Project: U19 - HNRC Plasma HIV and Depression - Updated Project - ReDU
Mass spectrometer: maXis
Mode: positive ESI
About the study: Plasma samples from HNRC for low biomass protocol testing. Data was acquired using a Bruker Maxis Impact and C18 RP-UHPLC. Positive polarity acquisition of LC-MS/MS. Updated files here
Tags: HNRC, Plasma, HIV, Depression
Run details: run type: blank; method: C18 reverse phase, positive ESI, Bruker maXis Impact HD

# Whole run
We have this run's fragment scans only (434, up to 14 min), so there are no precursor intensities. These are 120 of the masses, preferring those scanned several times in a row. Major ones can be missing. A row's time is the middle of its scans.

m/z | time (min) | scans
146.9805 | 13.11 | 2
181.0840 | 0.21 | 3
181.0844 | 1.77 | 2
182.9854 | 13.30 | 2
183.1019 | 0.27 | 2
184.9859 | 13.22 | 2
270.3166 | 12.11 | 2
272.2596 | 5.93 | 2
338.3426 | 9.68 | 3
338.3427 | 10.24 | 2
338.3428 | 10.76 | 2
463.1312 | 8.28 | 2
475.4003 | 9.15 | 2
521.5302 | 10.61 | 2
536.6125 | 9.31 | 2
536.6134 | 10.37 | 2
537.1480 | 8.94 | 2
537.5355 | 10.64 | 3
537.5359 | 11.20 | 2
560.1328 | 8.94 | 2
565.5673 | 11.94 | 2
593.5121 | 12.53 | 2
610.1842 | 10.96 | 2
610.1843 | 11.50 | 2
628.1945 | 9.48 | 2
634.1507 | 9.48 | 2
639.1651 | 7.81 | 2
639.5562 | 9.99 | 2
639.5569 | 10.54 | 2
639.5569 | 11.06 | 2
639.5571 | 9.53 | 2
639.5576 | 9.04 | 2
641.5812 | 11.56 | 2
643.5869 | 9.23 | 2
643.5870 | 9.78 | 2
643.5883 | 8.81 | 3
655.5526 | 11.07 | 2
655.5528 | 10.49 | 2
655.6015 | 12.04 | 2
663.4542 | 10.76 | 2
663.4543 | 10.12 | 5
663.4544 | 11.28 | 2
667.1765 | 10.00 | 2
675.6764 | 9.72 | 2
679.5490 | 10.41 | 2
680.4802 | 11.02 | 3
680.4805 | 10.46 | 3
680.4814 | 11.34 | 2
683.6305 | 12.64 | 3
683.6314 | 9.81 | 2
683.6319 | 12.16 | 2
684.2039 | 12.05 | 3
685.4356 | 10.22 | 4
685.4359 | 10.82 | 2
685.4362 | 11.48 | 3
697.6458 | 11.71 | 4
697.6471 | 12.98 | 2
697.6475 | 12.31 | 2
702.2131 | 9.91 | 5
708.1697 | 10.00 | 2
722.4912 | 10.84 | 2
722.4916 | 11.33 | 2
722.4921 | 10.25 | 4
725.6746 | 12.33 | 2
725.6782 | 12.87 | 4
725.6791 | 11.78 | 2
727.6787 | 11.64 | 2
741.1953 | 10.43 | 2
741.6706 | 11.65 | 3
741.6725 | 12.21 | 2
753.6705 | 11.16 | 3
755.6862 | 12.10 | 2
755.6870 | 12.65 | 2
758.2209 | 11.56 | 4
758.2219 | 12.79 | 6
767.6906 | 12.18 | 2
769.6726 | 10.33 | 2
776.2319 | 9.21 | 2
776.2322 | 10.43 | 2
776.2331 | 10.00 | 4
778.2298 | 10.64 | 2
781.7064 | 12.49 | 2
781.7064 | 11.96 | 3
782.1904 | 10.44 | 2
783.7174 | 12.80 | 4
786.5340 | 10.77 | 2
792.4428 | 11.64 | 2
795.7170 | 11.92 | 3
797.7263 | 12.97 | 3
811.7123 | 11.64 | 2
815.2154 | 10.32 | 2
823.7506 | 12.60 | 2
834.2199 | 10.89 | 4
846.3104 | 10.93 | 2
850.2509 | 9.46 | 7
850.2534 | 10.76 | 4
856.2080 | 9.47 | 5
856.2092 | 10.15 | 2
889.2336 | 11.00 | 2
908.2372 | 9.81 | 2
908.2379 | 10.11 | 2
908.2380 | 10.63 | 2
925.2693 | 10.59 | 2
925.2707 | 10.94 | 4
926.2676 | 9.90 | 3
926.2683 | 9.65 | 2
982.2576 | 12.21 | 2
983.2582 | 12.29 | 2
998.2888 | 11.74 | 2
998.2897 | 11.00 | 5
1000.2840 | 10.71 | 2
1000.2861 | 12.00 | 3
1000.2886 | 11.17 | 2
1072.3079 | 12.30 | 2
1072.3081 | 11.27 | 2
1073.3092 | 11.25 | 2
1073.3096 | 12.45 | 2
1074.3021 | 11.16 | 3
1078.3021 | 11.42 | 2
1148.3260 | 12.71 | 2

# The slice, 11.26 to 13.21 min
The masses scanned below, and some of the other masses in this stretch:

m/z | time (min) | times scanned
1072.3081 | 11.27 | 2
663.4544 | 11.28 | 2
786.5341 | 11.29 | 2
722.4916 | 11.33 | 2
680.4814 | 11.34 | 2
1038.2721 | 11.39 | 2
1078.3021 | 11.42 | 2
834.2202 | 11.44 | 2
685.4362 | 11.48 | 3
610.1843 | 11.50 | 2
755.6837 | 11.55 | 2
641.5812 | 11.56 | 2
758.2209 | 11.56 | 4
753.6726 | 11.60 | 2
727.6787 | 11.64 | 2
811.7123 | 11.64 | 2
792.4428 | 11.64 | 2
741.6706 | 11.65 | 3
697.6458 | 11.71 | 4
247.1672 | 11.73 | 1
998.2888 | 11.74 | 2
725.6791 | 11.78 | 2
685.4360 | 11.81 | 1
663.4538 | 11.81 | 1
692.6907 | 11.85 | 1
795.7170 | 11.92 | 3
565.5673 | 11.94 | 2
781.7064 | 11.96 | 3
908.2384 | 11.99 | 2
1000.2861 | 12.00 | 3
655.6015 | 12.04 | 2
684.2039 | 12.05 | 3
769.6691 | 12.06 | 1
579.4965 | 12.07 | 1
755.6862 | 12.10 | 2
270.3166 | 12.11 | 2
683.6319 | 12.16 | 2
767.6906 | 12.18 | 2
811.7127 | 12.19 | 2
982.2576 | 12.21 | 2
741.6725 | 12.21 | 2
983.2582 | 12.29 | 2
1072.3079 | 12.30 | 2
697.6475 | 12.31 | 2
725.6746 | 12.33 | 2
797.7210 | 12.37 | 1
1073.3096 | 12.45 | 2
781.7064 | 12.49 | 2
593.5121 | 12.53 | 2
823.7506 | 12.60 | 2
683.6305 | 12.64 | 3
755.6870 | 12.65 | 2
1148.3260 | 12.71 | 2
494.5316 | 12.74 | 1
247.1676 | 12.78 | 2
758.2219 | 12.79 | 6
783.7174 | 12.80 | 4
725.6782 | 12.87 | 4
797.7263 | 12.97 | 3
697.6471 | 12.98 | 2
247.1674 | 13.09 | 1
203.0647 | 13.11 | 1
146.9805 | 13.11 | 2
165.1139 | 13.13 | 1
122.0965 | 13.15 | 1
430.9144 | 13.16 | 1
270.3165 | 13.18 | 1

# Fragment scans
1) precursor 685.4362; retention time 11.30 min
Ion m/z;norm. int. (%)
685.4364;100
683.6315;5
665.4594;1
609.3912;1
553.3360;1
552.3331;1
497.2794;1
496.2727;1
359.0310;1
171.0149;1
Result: Best ion formula, uncertain: C42H63NaO4P+. Another ion of the same compound would help confirm this.

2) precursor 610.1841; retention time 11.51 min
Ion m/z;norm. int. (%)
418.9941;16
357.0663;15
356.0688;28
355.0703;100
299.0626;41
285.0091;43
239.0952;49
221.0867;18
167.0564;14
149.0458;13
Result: Likely siloxane background ion. A better scan would help confirm this.

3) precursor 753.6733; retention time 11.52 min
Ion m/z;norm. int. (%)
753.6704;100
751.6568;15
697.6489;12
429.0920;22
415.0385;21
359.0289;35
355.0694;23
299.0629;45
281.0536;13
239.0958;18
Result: Unassigned.

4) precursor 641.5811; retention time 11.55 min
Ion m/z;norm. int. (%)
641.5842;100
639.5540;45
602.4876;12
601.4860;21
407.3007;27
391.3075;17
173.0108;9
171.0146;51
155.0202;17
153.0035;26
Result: Not annotated.

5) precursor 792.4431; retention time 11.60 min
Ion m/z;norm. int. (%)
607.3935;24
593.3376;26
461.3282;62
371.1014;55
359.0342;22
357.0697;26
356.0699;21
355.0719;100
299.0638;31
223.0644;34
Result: No annotation.

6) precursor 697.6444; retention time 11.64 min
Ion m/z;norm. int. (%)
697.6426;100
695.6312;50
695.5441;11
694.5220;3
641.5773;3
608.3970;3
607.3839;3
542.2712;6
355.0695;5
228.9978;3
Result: Tentative formulas, best first: C42H85N2O5+ 0.08.

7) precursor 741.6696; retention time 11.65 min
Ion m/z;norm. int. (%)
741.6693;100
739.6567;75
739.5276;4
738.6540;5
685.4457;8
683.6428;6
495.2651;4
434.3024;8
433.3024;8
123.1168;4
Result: Low-mass fragments fit 123.1168 C9H15+. Tentative formulas, best first: C44H89N2O6+ 0.11.

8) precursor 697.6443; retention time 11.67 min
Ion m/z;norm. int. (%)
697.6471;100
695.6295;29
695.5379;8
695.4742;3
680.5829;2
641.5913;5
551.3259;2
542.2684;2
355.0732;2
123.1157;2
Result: Tentative formulas, best first: C42H85N2O5+ 0.10.

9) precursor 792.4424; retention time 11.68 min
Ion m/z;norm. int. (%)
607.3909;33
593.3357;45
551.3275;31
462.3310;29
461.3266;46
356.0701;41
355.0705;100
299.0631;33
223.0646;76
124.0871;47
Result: Unknown.

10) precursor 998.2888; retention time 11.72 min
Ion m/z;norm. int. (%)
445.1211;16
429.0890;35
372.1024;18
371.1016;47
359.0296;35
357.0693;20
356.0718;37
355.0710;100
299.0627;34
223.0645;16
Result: Likely siloxane background ion.

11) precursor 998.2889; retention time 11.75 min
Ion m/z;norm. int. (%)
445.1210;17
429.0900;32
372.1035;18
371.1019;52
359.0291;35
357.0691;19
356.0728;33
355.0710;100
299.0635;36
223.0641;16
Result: Likely siloxane background ion.

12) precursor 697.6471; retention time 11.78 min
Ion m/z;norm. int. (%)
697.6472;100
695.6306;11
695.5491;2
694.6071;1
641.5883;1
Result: Best ion formula, uncertain: C45H86NaO3+. Another ion of the same compound would help confirm this.

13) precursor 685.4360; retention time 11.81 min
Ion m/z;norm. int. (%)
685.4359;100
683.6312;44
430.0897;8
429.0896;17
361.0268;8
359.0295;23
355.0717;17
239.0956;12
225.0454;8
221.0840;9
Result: Composition C42H63NaO4P+; not identified further. Another ion of the same compound would help confirm this.

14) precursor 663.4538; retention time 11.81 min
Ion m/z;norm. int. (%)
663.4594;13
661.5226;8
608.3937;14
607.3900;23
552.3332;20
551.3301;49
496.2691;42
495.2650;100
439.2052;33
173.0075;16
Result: Mass differences fit C4H8 to 607.3900. Assigned product ions: 607.3900 C38H56O4P+, 551.3301 C34H48O4P+, 495.2650 C30H40O4P+, 439.2052 C26H32O4P+. Likely Tris(2,4-di-tert-butylphenyl)phosphate, CC(C)(C)c1ccc(OP(=O)(Oc2ccc(C(C)(C)C)cc2C(C)(C)C)Oc2ccc(C(C)(C)C)cc2C(C)(C)C)c(C(C)(C)C)c1 (C42H63O4P, [M+H]+).
Candidates for C42H63O4P [M+H]+, with the chance of each:
  Tris(2,4-di-tert-butylphenyl)phosphate, CC(C)(C)c1ccc(OP(=O)(Oc2ccc(C(C)(C)C)cc2C(C)(C)C)Oc2ccc(C(C)(C)C)cc2C(C)(C)C)c(C(C)(C)C)c1: 80%
  something else: 20%

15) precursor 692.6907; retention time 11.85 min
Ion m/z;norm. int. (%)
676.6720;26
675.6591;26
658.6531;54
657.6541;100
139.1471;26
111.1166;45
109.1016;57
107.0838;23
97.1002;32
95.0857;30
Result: Mass differences fit H2O + NH3 to 657.6541. Assigned ions: 658.6531 C44H84NO2+, 657.6541 C45H85O2+, 111.1166 C8H15+, 109.1016 C8H13+. Best ion formula, uncertain: C45H90NO3+.

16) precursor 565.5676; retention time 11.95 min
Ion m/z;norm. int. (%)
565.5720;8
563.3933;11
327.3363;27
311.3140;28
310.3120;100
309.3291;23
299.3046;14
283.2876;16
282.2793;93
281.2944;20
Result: Fragment formulas: 310.3120 C20H40NO+, 282.2793 C18H36NO+. [M+H]+ of C36H72N2O2; a weak lead is N-[2-(hexadecanoylamino)ethyl]octadecanamide, CCCCCCCCCCCCCCCCCC(=O)NCCNC(=O)CCCCCCCCCCCCCCC or something close to it.
Candidates for C36H72N2O2 [M+H]+, with the chance of each:
  N-[2-(hexadecanoylamino)ethyl]octadecanamide, CCCCCCCCCCCCCCCCCC(=O)NCCNC(=O)CCCCCCCCCCCCCCC: 43%
  something else: 57%

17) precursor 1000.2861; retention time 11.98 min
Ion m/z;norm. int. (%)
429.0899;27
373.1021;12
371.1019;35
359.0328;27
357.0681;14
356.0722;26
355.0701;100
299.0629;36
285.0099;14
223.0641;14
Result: Likely siloxane background ion.

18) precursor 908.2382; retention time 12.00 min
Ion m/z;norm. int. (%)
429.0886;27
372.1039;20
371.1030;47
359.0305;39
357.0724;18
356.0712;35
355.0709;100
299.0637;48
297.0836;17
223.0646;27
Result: Likely siloxane background ion.

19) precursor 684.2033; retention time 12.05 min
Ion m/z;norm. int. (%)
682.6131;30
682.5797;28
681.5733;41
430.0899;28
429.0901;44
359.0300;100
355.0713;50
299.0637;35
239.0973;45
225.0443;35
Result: Likely siloxane background ion.

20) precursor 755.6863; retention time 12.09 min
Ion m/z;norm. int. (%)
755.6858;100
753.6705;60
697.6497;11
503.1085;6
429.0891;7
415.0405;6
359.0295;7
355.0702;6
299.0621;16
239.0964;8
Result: Likely siloxane background ion.

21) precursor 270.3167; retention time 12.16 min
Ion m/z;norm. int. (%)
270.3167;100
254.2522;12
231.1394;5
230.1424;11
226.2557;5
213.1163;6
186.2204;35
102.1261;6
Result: Best ion formula, uncertain: C18H40N+.

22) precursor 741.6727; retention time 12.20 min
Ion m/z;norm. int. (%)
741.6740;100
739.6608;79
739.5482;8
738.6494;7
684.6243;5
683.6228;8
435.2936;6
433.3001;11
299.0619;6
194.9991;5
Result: Tentative formulas, best first: C44H89N2O6+ 0.20.

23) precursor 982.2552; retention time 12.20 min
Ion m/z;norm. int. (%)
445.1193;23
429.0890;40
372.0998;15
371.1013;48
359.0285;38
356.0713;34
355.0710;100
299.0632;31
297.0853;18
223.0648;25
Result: Likely siloxane background ion.

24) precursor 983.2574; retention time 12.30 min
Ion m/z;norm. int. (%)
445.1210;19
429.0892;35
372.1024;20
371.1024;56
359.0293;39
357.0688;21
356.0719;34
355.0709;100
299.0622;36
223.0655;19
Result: Likely siloxane background ion.

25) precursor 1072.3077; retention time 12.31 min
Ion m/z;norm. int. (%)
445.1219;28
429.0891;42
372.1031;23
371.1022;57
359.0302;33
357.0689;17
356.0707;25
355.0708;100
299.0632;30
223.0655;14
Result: Likely siloxane background ion.

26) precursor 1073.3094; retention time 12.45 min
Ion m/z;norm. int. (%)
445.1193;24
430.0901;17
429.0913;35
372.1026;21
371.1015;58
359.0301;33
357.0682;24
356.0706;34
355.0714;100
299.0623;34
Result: Likely siloxane background ion.

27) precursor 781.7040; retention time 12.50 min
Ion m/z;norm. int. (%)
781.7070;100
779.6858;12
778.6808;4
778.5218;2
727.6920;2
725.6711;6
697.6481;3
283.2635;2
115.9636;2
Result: Best ion formula, uncertain: C47H93N2O6+.

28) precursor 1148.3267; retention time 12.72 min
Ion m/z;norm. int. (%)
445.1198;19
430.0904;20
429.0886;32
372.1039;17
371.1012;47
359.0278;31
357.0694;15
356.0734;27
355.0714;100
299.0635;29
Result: Likely siloxane background ion.

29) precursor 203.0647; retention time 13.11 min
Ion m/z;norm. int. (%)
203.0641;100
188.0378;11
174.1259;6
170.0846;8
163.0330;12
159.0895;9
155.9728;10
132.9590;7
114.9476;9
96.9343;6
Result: Best ion formula, uncertain: C11H11N2S+. The call may need more than this one scan.

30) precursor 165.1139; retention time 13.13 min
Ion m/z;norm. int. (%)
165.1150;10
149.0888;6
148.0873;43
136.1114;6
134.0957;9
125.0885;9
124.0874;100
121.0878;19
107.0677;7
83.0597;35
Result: Fragment formulas: 148.0873 C8H10N3+, 124.0874 C6H10N3+, 83.0597 C4H7N2+. Composition C8H13N4+; not identified further.

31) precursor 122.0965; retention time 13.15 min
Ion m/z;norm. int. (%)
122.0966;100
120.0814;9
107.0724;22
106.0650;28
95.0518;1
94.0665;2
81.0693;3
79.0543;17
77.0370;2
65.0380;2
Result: Assigned ions: 106.0650 C7H8N+, 81.0693 C6H9+, 79.0543 C6H7+, 65.0380 C5H5+. Ion C8H12N+, likely [M+H]+ of C8H11N; structure open.
Candidates for C8H11N [M+H]+, with the chance of each:
  2,4,6-Trimethylpyridine, Cc1cc(C)nc(C)c1: 21%
  3,5-Xylidine, Cc1cc(C)cc(N)c1: 4%
  2,3-Xylidine, Cc1cccc(N)c1C: 3%
  2,4-Dimethylaniline, Cc1ccc(N)c(C)c1: 3%
  something else: 69%

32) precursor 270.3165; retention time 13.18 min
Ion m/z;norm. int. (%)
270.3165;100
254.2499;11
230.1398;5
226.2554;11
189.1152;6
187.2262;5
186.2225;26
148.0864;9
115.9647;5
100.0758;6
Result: Composition C18H40N+; not identified further.

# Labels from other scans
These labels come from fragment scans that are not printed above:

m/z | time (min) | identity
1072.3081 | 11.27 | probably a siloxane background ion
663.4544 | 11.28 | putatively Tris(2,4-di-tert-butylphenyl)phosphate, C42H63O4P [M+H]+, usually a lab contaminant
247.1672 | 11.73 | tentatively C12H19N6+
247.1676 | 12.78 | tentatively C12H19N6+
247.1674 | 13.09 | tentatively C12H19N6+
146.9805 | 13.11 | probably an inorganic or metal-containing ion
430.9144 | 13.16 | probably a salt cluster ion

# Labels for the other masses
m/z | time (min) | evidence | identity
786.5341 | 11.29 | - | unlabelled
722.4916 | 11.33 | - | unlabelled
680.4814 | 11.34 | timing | probably [M+NH4]+ of the molecule that gives 663.4544 (putatively Tris(2,4-di-tert-butylphenyl)phosphate), usually a lab contaminant
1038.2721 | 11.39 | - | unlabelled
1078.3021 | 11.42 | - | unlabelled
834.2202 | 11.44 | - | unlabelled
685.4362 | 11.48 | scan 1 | tentatively C42H63NaO4P+
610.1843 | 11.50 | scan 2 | probably a siloxane background ion
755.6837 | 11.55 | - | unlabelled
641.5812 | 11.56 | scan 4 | unlabelled
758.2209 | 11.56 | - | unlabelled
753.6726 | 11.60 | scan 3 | unlabelled
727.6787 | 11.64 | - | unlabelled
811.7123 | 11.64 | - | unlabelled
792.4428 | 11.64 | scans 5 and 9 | unlabelled
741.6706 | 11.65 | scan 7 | unlabelled
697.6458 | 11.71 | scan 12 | tentatively C45H86NaO3+
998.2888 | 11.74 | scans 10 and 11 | probably a siloxane background ion
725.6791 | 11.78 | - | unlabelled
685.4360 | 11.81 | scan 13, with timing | probably [M+Na]+ of the molecule that gives 663.4538 (likely Tris(2,4-di-tert-butylphenyl)phosphate), usually a lab contaminant
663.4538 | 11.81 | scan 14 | likely Tris(2,4-di-tert-butylphenyl)phosphate, C42H63O4P [M+H]+, usually a lab contaminant
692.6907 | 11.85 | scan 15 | tentatively C45H90NO3+
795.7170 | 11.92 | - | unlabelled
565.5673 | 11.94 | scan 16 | tentatively N-[2-(hexadecanoylamino)ethyl]octadecanamide or an isomer, C36H72N2O2 [M+H]+, usually a lab contaminant
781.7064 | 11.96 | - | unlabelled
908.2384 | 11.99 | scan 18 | probably a siloxane background ion
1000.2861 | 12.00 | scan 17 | probably a siloxane background ion
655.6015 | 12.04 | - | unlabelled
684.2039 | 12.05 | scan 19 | probably a siloxane background ion
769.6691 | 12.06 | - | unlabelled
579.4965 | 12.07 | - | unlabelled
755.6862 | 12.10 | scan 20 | probably a siloxane background ion
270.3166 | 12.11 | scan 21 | tentatively C18H40N+
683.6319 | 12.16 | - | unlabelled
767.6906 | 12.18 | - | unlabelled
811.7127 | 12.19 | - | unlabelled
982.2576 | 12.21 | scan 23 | probably a siloxane background ion
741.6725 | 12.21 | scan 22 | unlabelled
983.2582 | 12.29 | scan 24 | probably a siloxane background ion
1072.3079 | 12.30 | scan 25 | probably a siloxane background ion
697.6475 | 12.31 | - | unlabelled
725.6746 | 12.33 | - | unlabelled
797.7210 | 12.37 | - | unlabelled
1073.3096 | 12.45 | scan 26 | probably a siloxane background ion
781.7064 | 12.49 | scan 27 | tentatively C47H93N2O6+
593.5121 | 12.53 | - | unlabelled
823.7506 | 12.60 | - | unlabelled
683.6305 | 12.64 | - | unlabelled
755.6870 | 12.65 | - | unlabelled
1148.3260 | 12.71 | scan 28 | probably a siloxane background ion
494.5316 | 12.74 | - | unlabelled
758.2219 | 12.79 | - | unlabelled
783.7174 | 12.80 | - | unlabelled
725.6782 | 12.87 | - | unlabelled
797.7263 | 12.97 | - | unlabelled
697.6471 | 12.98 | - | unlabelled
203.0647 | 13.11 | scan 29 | tentatively C11H11N2S+
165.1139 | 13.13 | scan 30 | C8H13N4+
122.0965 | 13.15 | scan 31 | probably C8H11N [M+H]+
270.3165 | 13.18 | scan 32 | probably C18H40N+

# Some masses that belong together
- At 11.28 min, 2 masses probably come from one molecule, putatively Tris(2,4-di-tert-butylphenyl)phosphate (C42H63O4P), usually a lab contaminant: 663.4544 [M+H]+ and 680.4814 [M+NH4]+.
- At 11.81 min, 2 masses probably come from one molecule, likely Tris(2,4-di-tert-butylphenyl)phosphate (C42H63O4P), usually a lab contaminant: 663.4538 [M+H]+ and 685.4360 [M+Na]+.